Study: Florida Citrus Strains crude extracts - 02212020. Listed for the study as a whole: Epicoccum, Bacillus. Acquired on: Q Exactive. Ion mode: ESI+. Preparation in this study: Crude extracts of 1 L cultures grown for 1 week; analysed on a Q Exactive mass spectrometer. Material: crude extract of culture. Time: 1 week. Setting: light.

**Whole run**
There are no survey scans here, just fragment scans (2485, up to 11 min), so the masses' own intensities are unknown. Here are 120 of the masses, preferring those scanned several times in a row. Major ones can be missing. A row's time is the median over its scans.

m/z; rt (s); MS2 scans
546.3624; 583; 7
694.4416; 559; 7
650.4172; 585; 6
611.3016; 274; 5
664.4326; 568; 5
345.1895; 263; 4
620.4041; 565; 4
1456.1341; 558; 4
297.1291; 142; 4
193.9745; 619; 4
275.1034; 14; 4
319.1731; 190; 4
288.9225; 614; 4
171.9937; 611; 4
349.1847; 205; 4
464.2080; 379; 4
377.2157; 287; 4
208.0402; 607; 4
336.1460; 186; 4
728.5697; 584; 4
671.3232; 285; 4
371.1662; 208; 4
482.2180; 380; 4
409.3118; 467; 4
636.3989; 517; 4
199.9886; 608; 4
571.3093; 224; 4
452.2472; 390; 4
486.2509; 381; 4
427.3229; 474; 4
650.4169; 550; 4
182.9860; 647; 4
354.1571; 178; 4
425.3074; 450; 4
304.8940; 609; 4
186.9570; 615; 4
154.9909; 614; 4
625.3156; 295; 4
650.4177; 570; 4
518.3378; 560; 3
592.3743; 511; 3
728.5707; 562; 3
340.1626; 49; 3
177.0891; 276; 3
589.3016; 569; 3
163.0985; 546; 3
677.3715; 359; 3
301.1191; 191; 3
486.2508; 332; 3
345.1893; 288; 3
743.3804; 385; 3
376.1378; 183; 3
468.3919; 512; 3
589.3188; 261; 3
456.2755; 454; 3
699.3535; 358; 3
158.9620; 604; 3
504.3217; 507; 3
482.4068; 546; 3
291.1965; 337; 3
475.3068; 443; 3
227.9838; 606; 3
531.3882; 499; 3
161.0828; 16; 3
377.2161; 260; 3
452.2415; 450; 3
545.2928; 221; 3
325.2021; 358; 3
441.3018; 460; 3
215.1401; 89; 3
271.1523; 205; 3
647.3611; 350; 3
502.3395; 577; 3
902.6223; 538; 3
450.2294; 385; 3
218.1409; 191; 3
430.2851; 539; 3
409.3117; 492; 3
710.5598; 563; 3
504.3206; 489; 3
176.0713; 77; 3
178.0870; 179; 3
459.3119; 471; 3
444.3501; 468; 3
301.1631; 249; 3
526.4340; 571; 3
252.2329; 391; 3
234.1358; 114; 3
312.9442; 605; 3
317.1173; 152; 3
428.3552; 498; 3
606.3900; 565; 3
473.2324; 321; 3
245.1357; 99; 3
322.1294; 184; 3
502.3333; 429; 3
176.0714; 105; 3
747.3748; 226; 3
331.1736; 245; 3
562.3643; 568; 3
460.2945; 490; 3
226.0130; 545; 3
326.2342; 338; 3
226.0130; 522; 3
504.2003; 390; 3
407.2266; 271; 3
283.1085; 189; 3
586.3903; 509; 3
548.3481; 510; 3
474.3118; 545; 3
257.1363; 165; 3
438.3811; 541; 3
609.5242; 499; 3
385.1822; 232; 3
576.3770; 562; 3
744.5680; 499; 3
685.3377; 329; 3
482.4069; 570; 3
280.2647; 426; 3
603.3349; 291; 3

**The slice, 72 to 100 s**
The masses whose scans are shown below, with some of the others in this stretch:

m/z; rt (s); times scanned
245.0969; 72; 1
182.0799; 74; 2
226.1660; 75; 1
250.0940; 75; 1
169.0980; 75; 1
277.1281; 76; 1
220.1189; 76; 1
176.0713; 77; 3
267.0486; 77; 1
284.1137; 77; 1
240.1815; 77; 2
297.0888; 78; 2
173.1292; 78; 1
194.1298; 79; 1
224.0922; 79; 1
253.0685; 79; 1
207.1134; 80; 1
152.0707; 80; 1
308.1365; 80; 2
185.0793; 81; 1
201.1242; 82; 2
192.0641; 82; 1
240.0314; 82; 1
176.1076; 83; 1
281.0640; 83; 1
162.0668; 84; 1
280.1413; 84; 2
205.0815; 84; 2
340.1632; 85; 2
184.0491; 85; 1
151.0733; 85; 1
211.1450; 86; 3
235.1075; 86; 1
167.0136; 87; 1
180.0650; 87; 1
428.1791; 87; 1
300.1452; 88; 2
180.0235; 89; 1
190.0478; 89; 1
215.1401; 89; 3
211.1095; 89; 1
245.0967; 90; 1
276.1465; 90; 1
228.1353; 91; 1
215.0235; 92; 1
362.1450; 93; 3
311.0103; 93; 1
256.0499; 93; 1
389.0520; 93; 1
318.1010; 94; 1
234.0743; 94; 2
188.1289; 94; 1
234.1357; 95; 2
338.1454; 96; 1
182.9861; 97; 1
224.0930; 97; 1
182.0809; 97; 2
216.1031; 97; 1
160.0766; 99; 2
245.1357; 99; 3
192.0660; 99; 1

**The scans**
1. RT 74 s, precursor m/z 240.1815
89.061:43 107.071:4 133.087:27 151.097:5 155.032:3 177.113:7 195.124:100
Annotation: Likely 3,6,9,12-Tetraoxatetradecan-1-ol, CCOCCOCCOCCOCCO (C10H22O5, [M+NH4]+). Estimated probability 0.73. Class: Organooxygen compounds.
Assigned peaks: 195.124 C8H19O5+ loss of C2H7N; 177.113 C8H17O4+; 151.097 C6H15O4+ loss of C4H11NO; 107.071 C4H11O3+; 89.061 C4H9O2+
Ranked candidates for C10H22O5 [M+NH4]+: 3,6,9,12-Tetraoxatetradecan-1-ol, CCOCCOCCOCCOCCO 0.73; not listed 0.27

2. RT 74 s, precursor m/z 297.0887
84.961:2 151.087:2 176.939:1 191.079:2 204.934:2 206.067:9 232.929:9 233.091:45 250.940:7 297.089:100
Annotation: Ion formula probably C16H13N2O4+. This spectrum alone may not be enough to confirm it.

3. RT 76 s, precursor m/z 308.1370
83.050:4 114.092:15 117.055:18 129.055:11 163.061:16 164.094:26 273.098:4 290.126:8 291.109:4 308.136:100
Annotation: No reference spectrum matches. Formula: undetermined. Losses from the precursor: H2O to 290.126. Small ions: 164.094 C7H10N5+, 129.055 C6H9O3+, 117.055 C5H9O3+, 114.092 C6H12NO+, 83.050 C5H7O+.

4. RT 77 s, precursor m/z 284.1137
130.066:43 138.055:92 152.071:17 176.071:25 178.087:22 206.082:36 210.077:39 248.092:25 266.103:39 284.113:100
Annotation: Composition C13H18NO6+; not identified further. Estimated probability 0.99.
Assigned peaks: 284.113 C13H18NO6+ (precursor); 266.103 C13H16NO5+ loss of H2O; 248.092 C13H14NO4+ loss of 2 H2O; 210.077 C10H12NO4+ loss of C3H6O2; 206.082 C11H12NO3+ loss of C2H6O3; 178.087 C10H12NO2+; 176.071 C10H10NO2+; 152.071 C8H10NO2+; 138.055 C7H8NO2+; 130.066 C9H8N+

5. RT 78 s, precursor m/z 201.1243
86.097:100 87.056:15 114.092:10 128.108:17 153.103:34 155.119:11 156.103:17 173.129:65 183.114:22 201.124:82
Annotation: Likely formula C9H16N2O3 ([M+H]+, ion C9H17N2O3+). Estimated probability 0.94.
Assigned peaks: 201.124 C9H17N2O3+ (precursor); 183.114 C9H15N2O2+ loss of H2O; 173.129 C8H17N2O2+ loss of CO; 156.103 C8H14NO2+ loss of CH3NO; 155.119 C8H15N2O+ loss of CH2O2; 153.103 C8H13N2O+ loss of CH4O2; 128.108 C7H14NO+ loss of C2H3NO2; 114.092 C6H12NO+ loss of C3H5NO2; 87.056 C3H7N2O+; 86.097 C5H12N+

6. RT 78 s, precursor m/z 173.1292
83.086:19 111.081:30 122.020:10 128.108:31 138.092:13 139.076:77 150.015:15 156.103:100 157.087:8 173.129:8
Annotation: Composition C8H17N2O2+; not identified further. Estimated probability 1.00.
Assigned peaks: 173.129 C8H17N2O2+ (precursor); 156.103 C8H14NO2+ loss of NH3; 138.092 C8H12NO+ loss of H2O + NH3; 128.108 C7H14NO+ loss of CH3NO; 111.081 C7H11O+ loss of CH6N2O; 83.086 C6H11+ loss of C2H6N2O2

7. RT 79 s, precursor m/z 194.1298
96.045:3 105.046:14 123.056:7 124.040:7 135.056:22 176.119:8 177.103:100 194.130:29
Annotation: Likely N-(4-aminobutyl)pyridine-2-carboxamide, NCCCCNC(=O)c1ccccn1 (C10H15N3O, [M+H]+). Estimated probability 0.80. Class: Pyridines and derivatives.
Assigned peaks: 194.130 C10H16N3O+ (precursor); 177.103 C10H13N2O+ loss of NH3; 176.119 C10H14N3+ loss of H2O; 135.056 C7H7N2O+ loss of C3H9N; 123.056 C6H7N2O+ loss of C4H9N; 105.046 C6H5N2+ loss of C4H11NO
Ranked candidates for C10H15N3O [M+H]+: N-(4-aminobutyl)pyridine-2-carboxamide, NCCCCNC(=O)c1ccccn1 0.80; not listed 0.20

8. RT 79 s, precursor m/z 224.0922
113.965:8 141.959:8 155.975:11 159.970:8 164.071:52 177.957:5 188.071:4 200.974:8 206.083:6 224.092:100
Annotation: Ion formula probably C11H14NO4+. This spectrum alone may not be enough to confirm it. Estimated probability 0.74.
Assigned peaks: 224.092 C11H14NO4+ (precursor); 206.083 C11H12NO3+ loss of H2O; 188.071 C11H10NO2+ loss of 2 H2O; 164.071 C9H10NO2+ loss of C2H4O2

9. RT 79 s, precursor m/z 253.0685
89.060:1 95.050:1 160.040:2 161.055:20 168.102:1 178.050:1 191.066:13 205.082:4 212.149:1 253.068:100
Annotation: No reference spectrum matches. Formula: undetermined. Small ions: 95.050 C6H7O+.

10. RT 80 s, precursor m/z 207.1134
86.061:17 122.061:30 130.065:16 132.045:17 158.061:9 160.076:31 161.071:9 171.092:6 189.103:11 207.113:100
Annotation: Likely formula C11H14N2O2 ([M+H]+, ion C11H15N2O2+). Estimated probability 0.72.
Assigned peaks: 207.113 C11H15N2O2+ (precursor); 189.103 C11H13N2O+ loss of H2O; 171.092 C11H11N2+ loss of 2 H2O; 161.071 C9H9N2O+ loss of C2H6O; 160.076 C10H10NO+ loss of CH5NO; 158.061 C10H8NO+; 132.045 C8H6NO+ loss of C3H9NO; 130.065 C9H8N+ loss of C2H7NO2; 122.061 C7H8NO+ loss of C4H7NO; 86.061 C4H8NO+

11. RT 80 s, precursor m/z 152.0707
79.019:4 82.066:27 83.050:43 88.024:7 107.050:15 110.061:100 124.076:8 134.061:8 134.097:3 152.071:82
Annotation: Composition C8H10NO2+; not identified further. Estimated probability 1.00.
Assigned peaks: 152.071 C8H10NO2+ (precursor); 134.061 C8H8NO+ loss of H2O; 124.076 C7H10NO+ loss of CO; 110.061 C6H8NO+ loss of C2H2O; 107.050 C7H7O+ loss of CH3NO; 83.050 C5H7O+ loss of C3H3NO; 82.066 C5H8N+ loss of C3H2O2

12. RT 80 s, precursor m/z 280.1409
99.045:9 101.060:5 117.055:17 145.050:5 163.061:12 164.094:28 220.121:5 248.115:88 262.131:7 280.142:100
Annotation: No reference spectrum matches. Formula: undetermined. Losses from the precursor: CH4O to 248.115. Small ions: 164.094 C7H10N5+, 163.061 C6H11O5+, 145.050 C6H9O4+, 117.055 C5H9O3+, 101.060 C5H9O2+, 99.045 C5H7O2+.

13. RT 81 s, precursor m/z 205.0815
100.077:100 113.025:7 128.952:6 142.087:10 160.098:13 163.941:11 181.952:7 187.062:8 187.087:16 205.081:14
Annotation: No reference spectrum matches. Formula: undetermined. Small ions: 100.077 C5H10NO+.

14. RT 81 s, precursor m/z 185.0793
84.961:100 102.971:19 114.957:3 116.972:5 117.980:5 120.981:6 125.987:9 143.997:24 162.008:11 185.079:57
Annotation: Likely inorganic or metal-containing ion. Estimated probability 0.80.

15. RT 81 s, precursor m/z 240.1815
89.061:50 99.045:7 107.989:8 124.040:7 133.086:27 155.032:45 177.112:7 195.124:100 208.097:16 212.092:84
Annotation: Composition C10H26NO5+; not identified further. This scan alone may not settle the call.

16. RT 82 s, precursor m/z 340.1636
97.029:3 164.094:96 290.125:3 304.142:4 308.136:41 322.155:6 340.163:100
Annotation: Likely formula C14H21N5O5 ([M+H]+, ion C14H22N5O5+). Estimated probability 0.92.
Assigned peaks: 340.163 C14H22N5O5+ (precursor); 308.136 C13H18N5O4+ loss of CH4O; 304.142 C14H18N5O3+ loss of 2 H2O; 164.094 C7H10N5+

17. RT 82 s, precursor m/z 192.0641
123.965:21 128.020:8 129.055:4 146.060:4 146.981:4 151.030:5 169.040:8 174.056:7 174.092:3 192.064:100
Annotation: Ion formula probably C8H11NNaO3+. This ion alone may not settle the call.

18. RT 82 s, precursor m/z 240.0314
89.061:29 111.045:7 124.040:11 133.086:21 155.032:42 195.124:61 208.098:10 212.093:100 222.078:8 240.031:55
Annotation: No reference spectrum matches. Formula: undetermined. Small ions: 124.040 C6H6NO2+, 111.045 C6H7O2+, 89.061 C4H9O2+. Possible markers: 89.061 (polyethylene glycol unit).

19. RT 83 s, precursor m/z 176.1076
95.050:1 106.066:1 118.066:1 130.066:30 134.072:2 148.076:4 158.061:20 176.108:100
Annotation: Composition C11H14NO+; not identified further. Estimated probability 0.99.
Assigned peaks: 176.108 C11H14NO+ (precursor); 148.076 C9H10NO+ loss of C2H4; 130.066 C9H8N+ loss of C2H6O

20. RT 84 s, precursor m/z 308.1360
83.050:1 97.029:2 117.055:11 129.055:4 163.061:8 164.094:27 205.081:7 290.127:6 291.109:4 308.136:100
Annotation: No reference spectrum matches. Formula: undetermined. Losses from the precursor: H2O to 290.127. Small ions: 164.094 C7H10N5+, 129.055 C6H9O3+, 117.055 C5H9O3+, 97.029 C5H5O2+.

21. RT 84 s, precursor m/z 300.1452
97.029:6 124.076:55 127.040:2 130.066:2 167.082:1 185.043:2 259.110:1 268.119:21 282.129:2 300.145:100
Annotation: Likely formula C14H21NO6 ([M+H]+, ion C14H22NO6+). Estimated probability 0.86.
Assigned peaks: 300.145 C14H22NO6+ (precursor); 268.119 C13H18NO5+ loss of CH4O; 130.066 C9H8N+; 124.076 C7H10NO+; 97.029 C5H5O2+

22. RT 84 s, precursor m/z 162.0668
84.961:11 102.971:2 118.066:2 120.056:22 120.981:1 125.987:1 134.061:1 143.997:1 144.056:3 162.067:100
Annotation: Likely formula C8H7N3O ([M+H]+, ion C8H8N3O+). Estimated probability 0.84.
Assigned peaks: 162.067 C8H8N3O+ (precursor); 144.056 C8H6N3+ loss of H2O; 120.056 C6H6N3+ loss of C2H2O

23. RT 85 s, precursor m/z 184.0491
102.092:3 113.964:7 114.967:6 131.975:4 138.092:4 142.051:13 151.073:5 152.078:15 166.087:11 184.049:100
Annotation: Comes out with scan 22, and together they fit one molecule, C8H7N3O, as [M+H]+ there and [M+Na]+ here. That would make the ion C8H7N3NaO+.

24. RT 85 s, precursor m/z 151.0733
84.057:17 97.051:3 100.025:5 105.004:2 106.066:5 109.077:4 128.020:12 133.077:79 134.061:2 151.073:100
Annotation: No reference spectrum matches. Formula: undetermined. Small ions: 106.066 C7H8N+.

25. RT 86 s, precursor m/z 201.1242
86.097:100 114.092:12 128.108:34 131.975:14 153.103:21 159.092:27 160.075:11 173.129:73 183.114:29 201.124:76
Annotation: Likely formula C9H16N2O3 ([M+H]+, ion C9H17N2O3+). Estimated probability 0.92. Class: Carboxylic acids and derivatives.
Assigned peaks: 201.124 C9H17N2O3+ (precursor); 183.114 C9H15N2O2+ loss of H2O; 173.129 C8H17N2O2+ loss of CO; 153.103 C8H13N2O+ loss of CH4O2; 128.108 C7H14NO+ loss of C2H3NO2; 114.092 C6H12NO+ loss of C3H5NO2; 86.097 C5H12N+

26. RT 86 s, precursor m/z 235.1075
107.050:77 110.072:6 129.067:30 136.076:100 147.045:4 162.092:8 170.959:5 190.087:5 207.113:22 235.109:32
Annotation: Composition C12H15N2O3+; not identified further. Estimated probability 1.00.
Assigned peaks: 235.109 C12H15N2O3+ (precursor); 207.113 C11H15N2O2+ loss of CO; 190.087 C11H12NO2+ loss of CH3NO; 162.092 C10H12NO+ loss of C2H3NO2; 136.076 C8H10NO+ loss of C4H5NO2; 129.067 C5H9N2O2+; 107.050 C7H7O+

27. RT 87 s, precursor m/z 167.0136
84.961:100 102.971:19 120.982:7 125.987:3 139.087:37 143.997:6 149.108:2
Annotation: Likely inorganic or metal-containing ion. Estimated probability 0.80.

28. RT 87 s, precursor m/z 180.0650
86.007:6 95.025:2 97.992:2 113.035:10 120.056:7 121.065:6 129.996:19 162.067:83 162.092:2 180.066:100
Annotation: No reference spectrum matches. Formula: undetermined. Small ions: 121.065 C8H9O+, 120.056 C6H6N3+, 113.035 C4H5N2O2+.

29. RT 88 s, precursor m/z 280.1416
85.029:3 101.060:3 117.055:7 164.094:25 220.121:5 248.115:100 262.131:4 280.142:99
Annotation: Formula only (level 4): C12H17N5O3, [M+H]+.
Assigned peaks: 280.142 C12H18N5O3+ (precursor); 262.131 C12H16N5O2+ loss of H2O; 248.115 C11H14N5O2+ loss of CH4O; 220.121 C10H14N5O+ loss of C2H4O2; 164.094 C7H10N5+; 117.055 C5H9O3+

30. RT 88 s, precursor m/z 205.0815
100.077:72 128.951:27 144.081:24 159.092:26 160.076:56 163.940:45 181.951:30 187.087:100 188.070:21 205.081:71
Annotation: Ion formula probably C6H10N6NaO+.

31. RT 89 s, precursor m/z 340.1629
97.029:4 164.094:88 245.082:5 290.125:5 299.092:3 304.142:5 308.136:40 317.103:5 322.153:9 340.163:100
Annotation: Likely formula C14H21N5O5 ([M+H]+, ion C14H22N5O5+). Estimated probability 0.91.
Assigned peaks: 340.163 C14H22N5O5+ (precursor); 322.153 C14H20N5O4+ loss of H2O; 308.136 C13H18N5O4+ loss of CH4O; 304.142 C14H18N5O3+ loss of 2 H2O; 290.125 C13H16N5O3+; 164.094 C7H10N5+; 97.029 C5H5O2+

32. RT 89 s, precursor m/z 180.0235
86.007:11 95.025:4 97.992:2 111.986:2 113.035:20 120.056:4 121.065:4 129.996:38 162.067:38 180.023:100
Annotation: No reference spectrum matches. Formula: undetermined. Small ions: 120.056 C6H6N3+, 95.025 C4H3N2O+.

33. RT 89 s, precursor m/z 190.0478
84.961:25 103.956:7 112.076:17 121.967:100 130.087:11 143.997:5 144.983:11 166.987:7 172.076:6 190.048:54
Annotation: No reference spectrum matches. Formula: undetermined.

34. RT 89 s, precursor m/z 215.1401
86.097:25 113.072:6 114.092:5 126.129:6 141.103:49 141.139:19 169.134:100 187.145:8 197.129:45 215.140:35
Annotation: Likely formula C10H18N2O3 ([M+H]+, ion C10H19N2O3+). Estimated probability 0.97.
Assigned peaks: 215.140 C10H19N2O3+ (precursor); 197.129 C10H17N2O2+ loss of H2O; 187.145 C9H19N2O2+ loss of CO; 169.134 C9H17N2O+ loss of CH2O2; 141.139 C8H17N2+ loss of C2H2O3; 141.103 C7H13N2O+ loss of C3H6O2; 126.129 C8H16N+ loss of C2H3NO3; 114.092 C6H12NO+; 113.072 C5H9N2O+; 86.097 C5H12N+
Ranked candidates for C10H18N2O3 [M+H]+: CC(C)CC1NC(=O)C(C(C)O)NC1=O 0.23; 3-butan-2-yl-6-(1-hydroxyethyl)piperazine-2,5-dione, CCC(C)C1NC(=O)C(C(C)O)NC1=O (in silico) 0.10; CC(C)CC1NC(C(C)C(=O)O)NC1=O 0.03; not listed 0.64

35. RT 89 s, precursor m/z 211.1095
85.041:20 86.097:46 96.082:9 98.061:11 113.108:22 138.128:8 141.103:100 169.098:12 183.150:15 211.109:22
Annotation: Composition C10H15N2O3+; not identified further. Estimated probability 0.99.
Assigned peaks: 211.109 C10H15N2O3+ (precursor); 169.098 C8H13N2O2+ loss of C2H2O; 141.103 C7H13N2O+ loss of C3H2O2; 113.108 C6H13N2+ loss of C4H2O3; 98.061 C5H8NO+; 96.082 C6H10N+; 86.097 C5H12N+; 85.041 C3H5N2O+

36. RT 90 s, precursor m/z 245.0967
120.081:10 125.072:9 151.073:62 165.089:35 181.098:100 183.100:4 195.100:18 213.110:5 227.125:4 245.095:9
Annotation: Likely formula C10H16N2O3S ([M+H]+, ion C10H17N2O3S+). Much of the strong signal is not assigned to this ion.

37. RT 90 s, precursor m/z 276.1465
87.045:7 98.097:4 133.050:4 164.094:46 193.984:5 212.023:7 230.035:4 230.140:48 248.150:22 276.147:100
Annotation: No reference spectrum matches. Formula: undetermined. Small ions: 164.094 C7H10N5+, 133.050 C5H9O4+, 98.097 C6H12N+, 87.045 C4H7O2+.

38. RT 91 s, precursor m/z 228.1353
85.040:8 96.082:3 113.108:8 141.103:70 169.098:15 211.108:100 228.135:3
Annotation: Likely formula C10H17N3O3 ([M+H]+, ion C10H18N3O3+). Estimated probability 0.90.
Assigned peaks: 228.135 C10H18N3O3+ (precursor); 211.108 C10H15N2O3+ loss of NH3; 169.098 C8H13N2O2+ loss of C2H5NO; 141.103 C7H13N2O+ loss of C3H5NO2; 113.108 C6H13N2+; 85.040 C3H5N2O+
Ranked candidates for C10H17N3O3 [M+H]+: Cordycedipeptide A, CCC(C)C1NC(=O)C(CC(N)=O)NC1=O 0.31; CC(C)CC1NC(=O)C(CC(N)=O)NC1=O 0.20; not listed 0.49

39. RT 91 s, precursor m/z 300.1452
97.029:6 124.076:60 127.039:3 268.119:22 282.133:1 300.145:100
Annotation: Likely formula C14H21NO6 ([M+H]+, ion C14H22NO6+). Estimated probability 0.86.
Assigned peaks: 300.145 C14H22NO6+ (precursor); 268.119 C13H18NO5+ loss of CH4O; 127.039 C6H7O3+; 124.076 C7H10NO+; 97.029 C5H5O2+

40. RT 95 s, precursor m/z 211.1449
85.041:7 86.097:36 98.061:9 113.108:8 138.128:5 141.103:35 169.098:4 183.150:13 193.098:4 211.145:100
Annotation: Likely formula C11H18N2O2 ([M+H]+, ion C11H19N2O2+). Estimated probability 0.94. Class: Carboxylic acids and derivatives.
Assigned peaks: 211.145 C11H19N2O2+ (precursor); 183.150 C10H19N2O+ loss of CO; 169.098 C8H13N2O2+ loss of C3H6; 141.103 C7H13N2O+ loss of C4H6O; 138.128 C9H16N+ loss of C2H3NO2; 113.108 C6H13N2+ loss of C5H6O2; 98.061 C5H8NO+; 86.097 C5H12N+; 85.041 C3H5N2O+
Ranked candidates for C11H18N2O2 [M+H]+: Cyclo(proline-leucine), CC(C)CC1NC(=O)C2CCCN2C1=O 0.22; not listed 0.78

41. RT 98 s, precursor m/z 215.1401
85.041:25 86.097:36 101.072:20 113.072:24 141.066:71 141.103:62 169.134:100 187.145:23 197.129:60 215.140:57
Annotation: Likely formula C10H18N2O3 ([M+H]+, ion C10H19N2O3+). Estimated probability 0.94.
Assigned peaks: 215.140 C10H19N2O3+ (precursor); 197.129 C10H17N2O2+ loss of H2O; 187.145 C9H19N2O2+ loss of CO; 169.134 C9H17N2O+ loss of CH2O2; 141.103 C7H13N2O+ loss of C3H6O2; 141.066 C6H9N2O2+ loss of C4H10O; 113.072 C5H9N2O+; 101.072 C4H9N2O+; 86.097 C5H12N+; 85.041 C3H5N2O+
Ranked candidates for C10H18N2O3 [M+H]+: CC(C)CC1NC(=O)C(C(C)O)NC1=O 0.19; 3-butan-2-yl-6-(1-hydroxyethyl)piperazine-2,5-dione, CCC(C)C1NC(=O)C(C(C)O)NC1=O (in silico) 0.05; not listed 0.76

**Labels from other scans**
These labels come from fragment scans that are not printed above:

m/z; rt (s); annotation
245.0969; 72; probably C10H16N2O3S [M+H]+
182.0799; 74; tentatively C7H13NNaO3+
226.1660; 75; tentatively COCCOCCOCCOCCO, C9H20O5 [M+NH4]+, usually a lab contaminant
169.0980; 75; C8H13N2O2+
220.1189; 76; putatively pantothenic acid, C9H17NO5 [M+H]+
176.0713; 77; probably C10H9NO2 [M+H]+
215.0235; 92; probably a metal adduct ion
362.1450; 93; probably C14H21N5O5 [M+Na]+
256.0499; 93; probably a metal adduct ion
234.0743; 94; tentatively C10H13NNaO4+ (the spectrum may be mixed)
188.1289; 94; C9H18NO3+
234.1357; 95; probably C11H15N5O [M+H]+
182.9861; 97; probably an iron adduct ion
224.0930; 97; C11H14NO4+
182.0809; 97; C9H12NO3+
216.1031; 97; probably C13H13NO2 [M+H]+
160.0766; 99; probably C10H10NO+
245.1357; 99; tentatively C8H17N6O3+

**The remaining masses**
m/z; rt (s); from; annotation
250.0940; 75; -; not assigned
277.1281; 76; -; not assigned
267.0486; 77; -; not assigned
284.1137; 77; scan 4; C13H18NO6+
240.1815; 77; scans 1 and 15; likely 3,6,9,12-Tetraoxatetradecan-1-ol, C10H22O5 [M+NH4]+, usually a lab contaminant
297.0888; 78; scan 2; tentatively C16H13N2O4+
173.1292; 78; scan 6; C8H17N2O2+
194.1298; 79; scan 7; likely N-(4-aminobutyl)pyridine-2-carboxamide, C10H15N3O [M+H]+
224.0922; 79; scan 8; tentatively C11H14NO4+
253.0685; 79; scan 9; not assigned
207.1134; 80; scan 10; probably C11H14N2O2 [M+H]+
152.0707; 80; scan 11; C8H10NO2+
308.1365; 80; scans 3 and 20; not assigned
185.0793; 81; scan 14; probably an inorganic or metal-containing ion
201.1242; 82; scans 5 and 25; probably C9H16N2O3 [M+H]+
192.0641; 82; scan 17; tentatively C8H11NNaO3+
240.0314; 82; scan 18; not assigned
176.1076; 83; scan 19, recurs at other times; C11H14NO+ (perhaps background, or a peak's tail)
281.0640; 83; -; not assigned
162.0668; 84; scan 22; probably C8H7N3O [M+H]+
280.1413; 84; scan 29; probably C12H17N5O3 [M+H]+
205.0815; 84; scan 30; tentatively C6H10N6NaO+
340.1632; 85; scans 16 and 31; probably C14H21N5O5 [M+H]+
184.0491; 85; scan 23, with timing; probably [M+Na]+ of the molecule that gives 162.0668 (C8H7N3O)
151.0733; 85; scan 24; not assigned
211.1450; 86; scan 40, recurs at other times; probably C11H18N2O2 [M+H]+ (perhaps background, or a peak's tail)
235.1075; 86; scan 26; C12H15N2O3+
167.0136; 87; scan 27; probably an inorganic or metal-containing ion
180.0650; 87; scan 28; not assigned
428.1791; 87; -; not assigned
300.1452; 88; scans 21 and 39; probably C14H21NO6 [M+H]+
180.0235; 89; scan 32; not assigned
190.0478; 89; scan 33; not assigned
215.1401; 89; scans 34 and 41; probably C10H18N2O3 [M+H]+
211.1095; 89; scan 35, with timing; probably [M+H-NH3]+ of the molecule that gives 228.1353 (C10H17N3O3)
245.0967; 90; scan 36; probably C10H16N2O3S [M+H]+ (the spectrum may be mixed)
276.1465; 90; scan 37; not assigned
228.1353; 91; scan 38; probably C10H17N3O3 [M+H]+
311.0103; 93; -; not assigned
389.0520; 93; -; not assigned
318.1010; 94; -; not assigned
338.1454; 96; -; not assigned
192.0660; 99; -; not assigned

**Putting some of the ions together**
- At 84 s, 2 masses probably come from one molecule, C8H7N3O: 162.0668 [M+H]+ and 184.0491 [M+Na]+.
- At 91 s, 2 masses probably come from one molecule, C10H17N3O3: 228.1353 [M+H]+ and 211.1095 [M+H-NH3]+.